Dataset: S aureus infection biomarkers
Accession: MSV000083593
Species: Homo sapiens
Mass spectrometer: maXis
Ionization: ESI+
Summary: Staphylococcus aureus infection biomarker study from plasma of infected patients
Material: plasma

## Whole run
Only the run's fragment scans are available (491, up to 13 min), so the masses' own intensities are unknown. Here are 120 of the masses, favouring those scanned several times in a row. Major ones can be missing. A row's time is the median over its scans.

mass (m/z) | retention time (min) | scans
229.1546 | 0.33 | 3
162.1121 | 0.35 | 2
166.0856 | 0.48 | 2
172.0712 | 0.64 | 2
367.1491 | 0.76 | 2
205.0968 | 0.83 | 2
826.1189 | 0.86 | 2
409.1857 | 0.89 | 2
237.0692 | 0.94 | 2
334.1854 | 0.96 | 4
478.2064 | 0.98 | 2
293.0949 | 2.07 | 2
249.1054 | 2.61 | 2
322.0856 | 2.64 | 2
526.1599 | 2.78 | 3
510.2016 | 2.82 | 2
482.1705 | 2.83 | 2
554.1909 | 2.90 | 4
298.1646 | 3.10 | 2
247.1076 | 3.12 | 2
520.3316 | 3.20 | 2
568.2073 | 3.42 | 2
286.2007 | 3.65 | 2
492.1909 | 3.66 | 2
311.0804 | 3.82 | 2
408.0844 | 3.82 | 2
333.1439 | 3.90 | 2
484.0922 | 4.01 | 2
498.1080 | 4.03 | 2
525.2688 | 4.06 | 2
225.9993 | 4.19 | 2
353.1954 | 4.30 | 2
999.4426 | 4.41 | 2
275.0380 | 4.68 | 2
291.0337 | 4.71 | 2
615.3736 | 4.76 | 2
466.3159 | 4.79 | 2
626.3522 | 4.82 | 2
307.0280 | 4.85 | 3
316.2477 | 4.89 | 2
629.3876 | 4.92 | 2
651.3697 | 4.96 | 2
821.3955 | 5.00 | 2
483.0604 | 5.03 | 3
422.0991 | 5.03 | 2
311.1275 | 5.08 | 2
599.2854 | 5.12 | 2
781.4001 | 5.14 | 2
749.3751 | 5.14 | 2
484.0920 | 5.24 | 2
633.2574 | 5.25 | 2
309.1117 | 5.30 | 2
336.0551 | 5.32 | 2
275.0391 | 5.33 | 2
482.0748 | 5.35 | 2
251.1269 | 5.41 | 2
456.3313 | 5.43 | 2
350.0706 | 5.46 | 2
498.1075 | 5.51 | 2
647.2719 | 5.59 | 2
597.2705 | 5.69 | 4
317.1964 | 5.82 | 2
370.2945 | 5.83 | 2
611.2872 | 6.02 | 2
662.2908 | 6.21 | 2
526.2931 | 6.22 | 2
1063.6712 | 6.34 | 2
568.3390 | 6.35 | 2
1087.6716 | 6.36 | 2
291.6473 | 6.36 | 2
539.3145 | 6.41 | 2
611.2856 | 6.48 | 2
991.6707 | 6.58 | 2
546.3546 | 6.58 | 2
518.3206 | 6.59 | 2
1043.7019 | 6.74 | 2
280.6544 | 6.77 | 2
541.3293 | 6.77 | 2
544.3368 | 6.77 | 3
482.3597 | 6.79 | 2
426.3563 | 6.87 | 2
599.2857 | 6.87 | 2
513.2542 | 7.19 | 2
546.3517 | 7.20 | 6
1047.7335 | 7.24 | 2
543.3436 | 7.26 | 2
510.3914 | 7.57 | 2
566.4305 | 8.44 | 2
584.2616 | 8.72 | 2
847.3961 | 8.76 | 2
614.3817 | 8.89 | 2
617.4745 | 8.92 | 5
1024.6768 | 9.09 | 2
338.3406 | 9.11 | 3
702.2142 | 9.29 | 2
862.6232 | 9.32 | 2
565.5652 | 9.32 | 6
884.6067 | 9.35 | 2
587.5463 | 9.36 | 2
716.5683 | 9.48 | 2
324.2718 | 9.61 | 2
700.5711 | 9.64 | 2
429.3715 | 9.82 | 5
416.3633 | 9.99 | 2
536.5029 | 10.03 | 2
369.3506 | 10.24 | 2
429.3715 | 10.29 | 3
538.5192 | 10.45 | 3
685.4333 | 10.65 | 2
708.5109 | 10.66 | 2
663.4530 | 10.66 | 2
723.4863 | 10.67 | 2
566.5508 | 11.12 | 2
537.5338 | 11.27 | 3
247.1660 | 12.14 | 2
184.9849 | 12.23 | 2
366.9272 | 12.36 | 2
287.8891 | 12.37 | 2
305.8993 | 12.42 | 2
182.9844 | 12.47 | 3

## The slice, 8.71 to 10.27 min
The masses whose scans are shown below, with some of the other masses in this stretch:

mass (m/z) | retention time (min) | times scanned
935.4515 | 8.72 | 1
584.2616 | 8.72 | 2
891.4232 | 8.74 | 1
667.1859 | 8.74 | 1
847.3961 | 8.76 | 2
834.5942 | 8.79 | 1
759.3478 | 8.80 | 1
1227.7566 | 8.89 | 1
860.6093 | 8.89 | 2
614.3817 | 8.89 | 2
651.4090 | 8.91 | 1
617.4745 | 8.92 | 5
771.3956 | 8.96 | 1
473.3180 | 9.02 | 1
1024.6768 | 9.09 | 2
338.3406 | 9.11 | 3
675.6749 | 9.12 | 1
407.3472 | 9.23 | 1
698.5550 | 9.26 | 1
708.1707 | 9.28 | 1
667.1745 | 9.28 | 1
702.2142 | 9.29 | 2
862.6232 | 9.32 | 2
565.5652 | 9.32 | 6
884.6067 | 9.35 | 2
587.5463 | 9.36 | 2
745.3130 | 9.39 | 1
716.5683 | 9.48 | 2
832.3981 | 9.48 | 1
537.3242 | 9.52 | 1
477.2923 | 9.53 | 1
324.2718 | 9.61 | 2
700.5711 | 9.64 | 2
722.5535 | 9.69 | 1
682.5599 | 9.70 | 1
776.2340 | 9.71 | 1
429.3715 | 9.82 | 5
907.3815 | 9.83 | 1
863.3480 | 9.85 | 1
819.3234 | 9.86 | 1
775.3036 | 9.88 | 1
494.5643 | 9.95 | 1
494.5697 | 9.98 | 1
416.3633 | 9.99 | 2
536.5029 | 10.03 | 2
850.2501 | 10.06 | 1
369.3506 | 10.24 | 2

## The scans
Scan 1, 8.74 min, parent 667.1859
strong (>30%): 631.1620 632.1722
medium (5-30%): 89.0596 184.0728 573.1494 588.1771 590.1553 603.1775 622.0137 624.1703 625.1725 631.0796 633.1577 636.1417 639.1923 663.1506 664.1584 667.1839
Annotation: Mass differences fit 2 H2O to 631.1620, C2H2O to 625.1725. Fragments with one fitting formula: 89.0596 C4H9O2+.

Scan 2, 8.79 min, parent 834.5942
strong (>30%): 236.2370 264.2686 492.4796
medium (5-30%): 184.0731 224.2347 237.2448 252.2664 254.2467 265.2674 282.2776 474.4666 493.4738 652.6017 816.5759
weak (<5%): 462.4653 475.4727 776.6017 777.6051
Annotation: Ion C44H84NO13+, likely [M+H]+ of C44H83NO13; structure open. Estimated probability 0.98. Likely class: Sphingolipids.
Assigned peaks: 816.5759 = C44H82NO12+ loss of H2O; 474.4666 = C32H60NO+; 462.4653 = C31H60NO+; 282.2776 = C18H36NO+; 264.2686 = C18H34N+; 254.2467 = C16H32NO+; 252.2664 = C17H34N+; 236.2370 = C16H30N+

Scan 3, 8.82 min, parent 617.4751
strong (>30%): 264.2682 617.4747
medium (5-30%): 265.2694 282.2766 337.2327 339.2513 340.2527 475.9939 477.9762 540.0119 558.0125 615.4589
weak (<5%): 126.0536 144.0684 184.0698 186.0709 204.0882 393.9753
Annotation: Tentative composition C36H66NaO6+. A better scan would help confirm this.

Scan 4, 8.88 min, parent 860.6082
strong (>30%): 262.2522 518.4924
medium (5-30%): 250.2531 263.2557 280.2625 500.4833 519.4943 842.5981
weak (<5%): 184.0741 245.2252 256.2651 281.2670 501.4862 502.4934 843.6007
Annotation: A weak lead: Hex2Cer 34:2;O2, C46H85NO13, [M+H]+. Estimated probability 0.75.
Assigned peaks: 842.5981 = C46H84NO12+ loss of H2O; 518.4924 = C34H64NO2+; 280.2625 = C18H34NO+; 262.2522 = C18H32N+; 250.2531 = C17H32N+

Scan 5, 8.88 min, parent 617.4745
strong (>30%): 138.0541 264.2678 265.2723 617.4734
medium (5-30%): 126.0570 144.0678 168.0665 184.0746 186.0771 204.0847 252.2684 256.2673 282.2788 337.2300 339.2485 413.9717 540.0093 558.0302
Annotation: Tentative composition C36H66NaO6+. A better scan would help confirm this. Some main peaks are unassigned, so the spectrum may be mixed.

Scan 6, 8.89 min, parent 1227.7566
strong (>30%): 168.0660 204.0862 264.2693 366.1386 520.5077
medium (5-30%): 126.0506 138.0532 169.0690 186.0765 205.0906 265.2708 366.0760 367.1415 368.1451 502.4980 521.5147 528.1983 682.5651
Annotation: [M+H]+ of C60H110N2O23; a weak lead is CCCCCCCCCCCCCC=CC(O)C(COC1OC(CO)C(OC2OC(CO)C(OC3OC(CO)C(O)C(O)C3NC(C)=O)C(OC3OC(CO)C(O)C(O)C3O)C2O)C(O)C1O)NC(=O)CCCCCCCCCCCCCCC or something close to it.

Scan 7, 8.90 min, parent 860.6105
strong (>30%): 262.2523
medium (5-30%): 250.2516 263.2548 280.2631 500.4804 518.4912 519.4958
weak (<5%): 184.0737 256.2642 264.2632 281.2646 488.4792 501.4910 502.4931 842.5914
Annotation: A weak lead: Hex2Cer 34:2;O2, C46H85NO13, [M+H]+. Estimated probability 0.76.
Assigned peaks: 518.4912 = C34H64NO2+; 500.4804 = C34H62NO+; 280.2631 = C18H34NO+; 262.2523 = C18H32N+; 250.2516 = C17H32N+

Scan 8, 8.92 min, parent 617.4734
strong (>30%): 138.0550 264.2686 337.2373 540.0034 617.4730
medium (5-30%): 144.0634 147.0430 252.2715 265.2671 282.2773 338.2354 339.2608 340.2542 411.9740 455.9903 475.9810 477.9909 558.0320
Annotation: Tentative composition C36H66NaO6+. A better scan would help confirm this. Some main peaks are unassigned, so the spectrum may be mixed.

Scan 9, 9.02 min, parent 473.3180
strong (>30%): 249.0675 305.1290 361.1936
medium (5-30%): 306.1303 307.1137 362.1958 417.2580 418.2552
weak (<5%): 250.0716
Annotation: Tentative formulas, best first: C28H45N2O2S+ 0.11.

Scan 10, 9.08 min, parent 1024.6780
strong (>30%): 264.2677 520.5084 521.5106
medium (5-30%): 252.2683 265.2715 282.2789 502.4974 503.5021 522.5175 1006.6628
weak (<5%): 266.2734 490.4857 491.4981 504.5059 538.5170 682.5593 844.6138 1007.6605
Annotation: [M+H]+ of C52H97NO18; a weak lead is iGb3Cer d18:1/16:0, CCCCCCCCCCCCCC=CC(O)C(COC1OC(CO)C(OC2OC(CO)C(O)C(OC3OC(CO)C(O)C(O)C3O)C2O)C(O)C1O)NC(=O)CCCCCCCCCCCCCCC or something close to it. Some main peaks are unassigned, so the spectrum may be mixed.

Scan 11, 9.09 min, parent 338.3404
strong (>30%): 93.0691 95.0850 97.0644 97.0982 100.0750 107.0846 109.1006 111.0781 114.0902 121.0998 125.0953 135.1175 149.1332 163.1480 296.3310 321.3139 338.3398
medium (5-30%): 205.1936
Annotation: Composition C22H44NO+; not identified further. Estimated probability 1.00.
Assigned peaks: 338.3398 = C22H44NO+ (precursor); 321.3139 = C22H41O+ loss of NH3; 296.3310 = C20H42N+ loss of C2H2O; 163.1480 = C12H19+; 125.0953 = C8H13O+; 121.0998 = C9H13+; 114.0902 = C6H12NO+; 109.1006 = C8H13+; 107.0846 = C8H11+; 100.0750 = C5H10NO+; 97.0644 = C6H9O+; 95.0850 = C7H11+; 93.0691 = C7H9+

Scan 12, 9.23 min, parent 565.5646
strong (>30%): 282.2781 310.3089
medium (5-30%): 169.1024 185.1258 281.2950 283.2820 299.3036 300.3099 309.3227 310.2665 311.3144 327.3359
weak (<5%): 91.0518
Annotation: [M+H]+ of C36H72N2O2; probably N-[2-(hexadecanoylamino)ethyl]octadecanamide, CCCCCCCCCCCCCCCCCC(=O)NCCNC(=O)CCCCCCCCCCCCCCC or a near isomer. Estimated probability 0.73. Likely class: Fatty Acyls.
Assigned peaks: 327.3359 = C20H43N2O+; 310.3089 = C20H40NO+; 299.3036 = C18H39N2O+; 282.2781 = C18H36NO+; 281.2950 = C18H37N2+

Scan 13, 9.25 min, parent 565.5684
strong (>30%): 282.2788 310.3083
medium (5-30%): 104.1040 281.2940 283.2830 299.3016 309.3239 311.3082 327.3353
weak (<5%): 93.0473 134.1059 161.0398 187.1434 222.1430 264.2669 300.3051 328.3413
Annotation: [M+H]+ of C36H72N2O2; probably N-[2-(hexadecanoylamino)ethyl]octadecanamide, CCCCCCCCCCCCCCCCCC(=O)NCCNC(=O)CCCCCCCCCCCCCCC or a near isomer. Estimated probability 0.73. Likely class: Fatty Acyls.
Assigned peaks: 327.3353 = C20H43N2O+; 310.3083 = C20H40NO+; 309.3239 = C20H41N2+; 282.2788 = C18H36NO+; 281.2940 = C18H37N2+

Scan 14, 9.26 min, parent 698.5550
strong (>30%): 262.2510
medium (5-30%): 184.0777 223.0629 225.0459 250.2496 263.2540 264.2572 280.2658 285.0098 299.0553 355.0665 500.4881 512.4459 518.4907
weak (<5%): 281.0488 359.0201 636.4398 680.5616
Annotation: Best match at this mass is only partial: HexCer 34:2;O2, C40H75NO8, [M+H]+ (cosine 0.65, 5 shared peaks). Mass differences fit C6H12O6 to 518.4907.

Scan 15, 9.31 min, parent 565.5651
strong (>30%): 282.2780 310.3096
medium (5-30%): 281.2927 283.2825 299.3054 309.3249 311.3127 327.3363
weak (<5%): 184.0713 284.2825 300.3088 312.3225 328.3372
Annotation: [M+H]+ of C36H72N2O2; probably N-[2-(hexadecanoylamino)ethyl]octadecanamide, CCCCCCCCCCCCCCCCCC(=O)NCCNC(=O)CCCCCCCCCCCCCCC or a near isomer. Estimated probability 0.73. Likely class: Fatty Acyls.
Assigned peaks: 327.3363 = C20H43N2O+; 310.3096 = C20H40NO+; 309.3249 = C20H41N2+; 299.3054 = C18H39N2O+; 282.2780 = C18H36NO+; 281.2927 = C18H37N2+

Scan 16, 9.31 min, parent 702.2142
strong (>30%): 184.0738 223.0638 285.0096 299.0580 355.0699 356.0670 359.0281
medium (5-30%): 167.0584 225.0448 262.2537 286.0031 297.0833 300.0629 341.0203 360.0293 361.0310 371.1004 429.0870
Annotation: Likely siloxane background ion. Estimated probability 0.95.

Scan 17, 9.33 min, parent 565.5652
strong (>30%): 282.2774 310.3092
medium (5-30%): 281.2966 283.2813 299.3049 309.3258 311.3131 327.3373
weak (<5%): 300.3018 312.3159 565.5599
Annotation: [M+H]+ of C36H72N2O2; probably N-[2-(hexadecanoylamino)ethyl]octadecanamide, CCCCCCCCCCCCCCCCCC(=O)NCCNC(=O)CCCCCCCCCCCCCCC or a near isomer. Estimated probability 0.73. Likely class: Fatty Acyls.
Assigned peaks: 565.5599 = C36H73N2O2+ (precursor); 327.3373 = C20H43N2O+; 310.3092 = C20H40NO+; 309.3258 = C20H41N2+; 299.3049 = C18H39N2O+; 282.2774 = C18H36NO+

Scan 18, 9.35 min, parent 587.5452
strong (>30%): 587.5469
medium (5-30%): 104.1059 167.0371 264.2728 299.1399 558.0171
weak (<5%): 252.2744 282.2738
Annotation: Comes out with scan 12, and together they fit one molecule, C36H72N2O2, as [M+H]+ there and [M+Na]+ here. That would make the ion C36H72N2NaO2+.

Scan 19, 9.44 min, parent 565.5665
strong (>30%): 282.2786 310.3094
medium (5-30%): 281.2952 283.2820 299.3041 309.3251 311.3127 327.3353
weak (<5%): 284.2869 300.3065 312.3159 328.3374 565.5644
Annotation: [M+H]+ of C36H72N2O2; probably N-[2-(hexadecanoylamino)ethyl]octadecanamide, CCCCCCCCCCCCCCCCCC(=O)NCCNC(=O)CCCCCCCCCCCCCCC or a near isomer. Estimated probability 0.73. Likely class: Fatty Acyls.
Assigned peaks: 565.5644 = C36H73N2O2+ (precursor); 327.3353 = C20H43N2O+; 310.3094 = C20H40NO+; 309.3251 = C20H41N2+; 299.3041 = C18H39N2O+; 282.2786 = C18H36NO+; 281.2952 = C18H37N2+

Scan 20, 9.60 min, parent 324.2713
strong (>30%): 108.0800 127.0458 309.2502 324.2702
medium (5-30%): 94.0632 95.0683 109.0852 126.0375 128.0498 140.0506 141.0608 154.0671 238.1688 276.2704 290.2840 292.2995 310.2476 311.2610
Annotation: Mass differences fit H2S to 290.2840. Fragments with one fitting formula: 108.0800 C7H10N+.

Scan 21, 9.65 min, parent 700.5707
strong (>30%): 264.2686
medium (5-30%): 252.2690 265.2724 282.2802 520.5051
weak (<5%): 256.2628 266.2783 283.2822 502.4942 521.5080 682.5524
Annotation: The fragments point to hexosylceramide: HexCer 18:1;O2/16:0, C40H77NO8, [M+H]+. Double-bond positions are not determined.
Assigned peaks: 520.5051 = C34H66NO2+ loss of C6H12O6; 264.2686 = C18H34N+

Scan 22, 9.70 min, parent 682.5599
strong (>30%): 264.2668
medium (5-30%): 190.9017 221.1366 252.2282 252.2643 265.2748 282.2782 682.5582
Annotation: Comes out with scan 21, and the two masses fit one molecule, C40H77NO8, as [M+H]+ there and [M+H-H2O]+ here. A weak lead: HexCer 34:1;O2, C40H77NO8, [M+H-H2O]+. This ion alone may not settle the call. Estimated probability 0.53.
Assigned peaks: 682.5582 = C40H76NO7+ (precursor); 282.2782 = C18H36NO+; 264.2668 = C18H34N+

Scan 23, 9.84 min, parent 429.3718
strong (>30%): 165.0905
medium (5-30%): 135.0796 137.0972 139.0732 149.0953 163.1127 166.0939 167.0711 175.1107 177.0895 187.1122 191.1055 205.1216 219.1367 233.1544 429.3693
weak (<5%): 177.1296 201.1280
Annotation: Tentative composition C29H49O2+. Estimated probability 0.58.
Assigned peaks: 429.3693 = C29H49O2+ (precursor); 219.1367 = C14H19O2+; 205.1216 = C13H17O2+; 191.1055 = C12H15O2+; 177.0895 = C11H13O2+; 175.1107 = C12H15O+; 165.0905 = C10H13O2+; 149.0953 = C10H13O+; 135.0796 = C9H11O+

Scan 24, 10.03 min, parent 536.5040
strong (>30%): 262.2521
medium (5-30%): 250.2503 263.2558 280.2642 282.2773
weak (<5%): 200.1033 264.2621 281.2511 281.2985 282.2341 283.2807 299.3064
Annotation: Ion C34H66NO3+, likely [M+H]+ of C34H65NO3; structure open. Estimated probability 0.92. Likely class: Sphingolipids. A better scan would help confirm this.
Assigned peaks: 282.2773 = C18H36NO+; 262.2521 = C18H32N+

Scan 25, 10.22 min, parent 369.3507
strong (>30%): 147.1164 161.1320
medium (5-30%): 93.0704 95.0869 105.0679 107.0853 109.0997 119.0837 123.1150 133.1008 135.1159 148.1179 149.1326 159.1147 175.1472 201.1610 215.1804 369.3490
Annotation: Composition C27H45+; not identified further. Estimated probability 0.97. Likely class: Steroids and steroid derivatives. A better scan would help confirm this.
Structure candidates, most likely first: 0.09 5-beta-cholestan-3-beta,6-beta-diol, CC(C)CCCC(C)C1CCC2C3CC(O)C4CC(O)CCC4(C)C3CCC12C as [M+H-2H2O]+; 0.05 Cholesterol, CC(C)CCCC(C)C1CCC2C3CC=C4CC(O)CCC4(C)C3CCC12C as [M+H-H2O]+; 0.05 5beta-cholestane-3alpha,7alpha-diol, CC(C)CCCC(C)C1CCC2C3C(O)CC4CC(O)CCC4(C)C3CCC12C as [M+H-2H2O]+; 0.04 CCCCCCC(C)C1CCC2C3CC=C4CC(O)CCC4(C)C3CCC12C as [M+H-H2O]+; 0.77 other
Assigned peaks: 369.3490 = C27H45+ (precursor); 175.1472 = C13H19+ loss of C14H26; 161.1320 = C12H17+; 149.1326 = C11H17+; 147.1164 = C11H15+; 135.1159 = C10H15+; 133.1008 = C10H13+; 107.0853 = C8H11+; 93.0704 = C7H9+

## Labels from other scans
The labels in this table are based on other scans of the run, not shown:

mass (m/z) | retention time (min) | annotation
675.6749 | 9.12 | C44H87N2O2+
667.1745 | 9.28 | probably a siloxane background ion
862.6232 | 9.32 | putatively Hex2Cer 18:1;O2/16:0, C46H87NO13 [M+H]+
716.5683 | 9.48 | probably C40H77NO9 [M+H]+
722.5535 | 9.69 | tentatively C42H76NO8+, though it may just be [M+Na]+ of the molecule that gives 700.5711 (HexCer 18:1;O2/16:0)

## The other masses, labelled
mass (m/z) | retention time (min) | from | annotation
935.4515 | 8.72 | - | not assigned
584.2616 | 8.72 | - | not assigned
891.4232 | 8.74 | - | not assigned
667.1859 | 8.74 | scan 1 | not assigned
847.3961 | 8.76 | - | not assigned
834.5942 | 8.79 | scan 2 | probably C44H83NO13 [M+H]+
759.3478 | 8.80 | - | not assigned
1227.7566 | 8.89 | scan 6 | tentatively CCCCCCCCCCCCCC=CC(O)C(COC1OC(CO)C(OC2OC(CO)C(OC3OC(CO)C(O)C(O)C3NC(C)=O)C(OC3OC(CO)C(O)C(O)C3O)C2O)C(O)C1O)NC(=O)CCCCCCCCCCCCCCC or an isomer, C60H110N2O23 [M+H]+
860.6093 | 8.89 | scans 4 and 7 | tentatively Hex2Cer 34:2;O2, C46H85NO13 [M+H]+
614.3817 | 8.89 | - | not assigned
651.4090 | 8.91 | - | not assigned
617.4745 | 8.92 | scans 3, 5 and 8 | tentatively C36H66NaO6+
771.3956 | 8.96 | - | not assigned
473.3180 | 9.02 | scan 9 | not assigned
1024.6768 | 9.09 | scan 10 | tentatively iGb3Cer d18:1/16:0 or an isomer, C52H97NO18 [M+H]+ (the spectrum may be mixed)
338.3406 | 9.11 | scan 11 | C22H44NO+
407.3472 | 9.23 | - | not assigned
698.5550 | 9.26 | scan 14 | not assigned
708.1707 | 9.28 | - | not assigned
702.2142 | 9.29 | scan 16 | probably a siloxane background ion
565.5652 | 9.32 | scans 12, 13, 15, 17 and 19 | likely N-[2-(hexadecanoylamino)ethyl]octadecanamide or an isomer, C36H72N2O2 [M+H]+, usually a lab contaminant
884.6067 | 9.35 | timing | probably [M+Na]+ of the molecule that gives 862.6232 (putatively Hex2Cer 18:1;O2/16:0)
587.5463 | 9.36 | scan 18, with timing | probably [M+Na]+ of the molecule that gives 565.5652 (likely N-[2-(hexadecanoylamino)ethyl]octadecanamide or an isomer), usually a lab contaminant
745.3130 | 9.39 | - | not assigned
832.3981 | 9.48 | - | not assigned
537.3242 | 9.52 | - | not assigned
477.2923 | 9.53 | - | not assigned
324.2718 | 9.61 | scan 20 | not assigned
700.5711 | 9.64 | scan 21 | HexCer 18:1;O2/16:0, C40H77NO8 [M+H]+
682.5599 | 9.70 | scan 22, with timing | probably [M+H-H2O]+ of the molecule that gives 700.5711 (HexCer 18:1;O2/16:0)
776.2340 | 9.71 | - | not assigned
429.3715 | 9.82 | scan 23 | tentatively C29H49O2+
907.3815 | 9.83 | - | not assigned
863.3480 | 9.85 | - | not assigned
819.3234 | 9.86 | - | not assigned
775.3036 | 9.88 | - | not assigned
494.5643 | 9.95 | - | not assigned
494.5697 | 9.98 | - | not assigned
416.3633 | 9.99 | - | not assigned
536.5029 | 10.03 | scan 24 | probably C34H65NO3 [M+H]+
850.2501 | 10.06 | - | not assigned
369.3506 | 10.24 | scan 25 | probably C27H45+

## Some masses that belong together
- At 9.32 min, 2 masses probably come from one molecule, putatively Hex2Cer 18:1;O2/16:0 (C46H87NO13): 862.6232 [M+H]+ and 884.6067 [M+Na]+.
- At 9.32 min, 2 masses probably come from one molecule, likely N-[2-(hexadecanoylamino)ethyl]octadecanamide or an isomer (C36H72N2O2), usually a lab contaminant: 565.5652 [M+H]+ and 587.5463 [M+Na]+.
- At 9.64 min, 2 masses probably come from one molecule, HexCer 18:1;O2/16:0 (C40H77NO8): 700.5711 [M+H]+ and 682.5599 [M+H-H2O]+.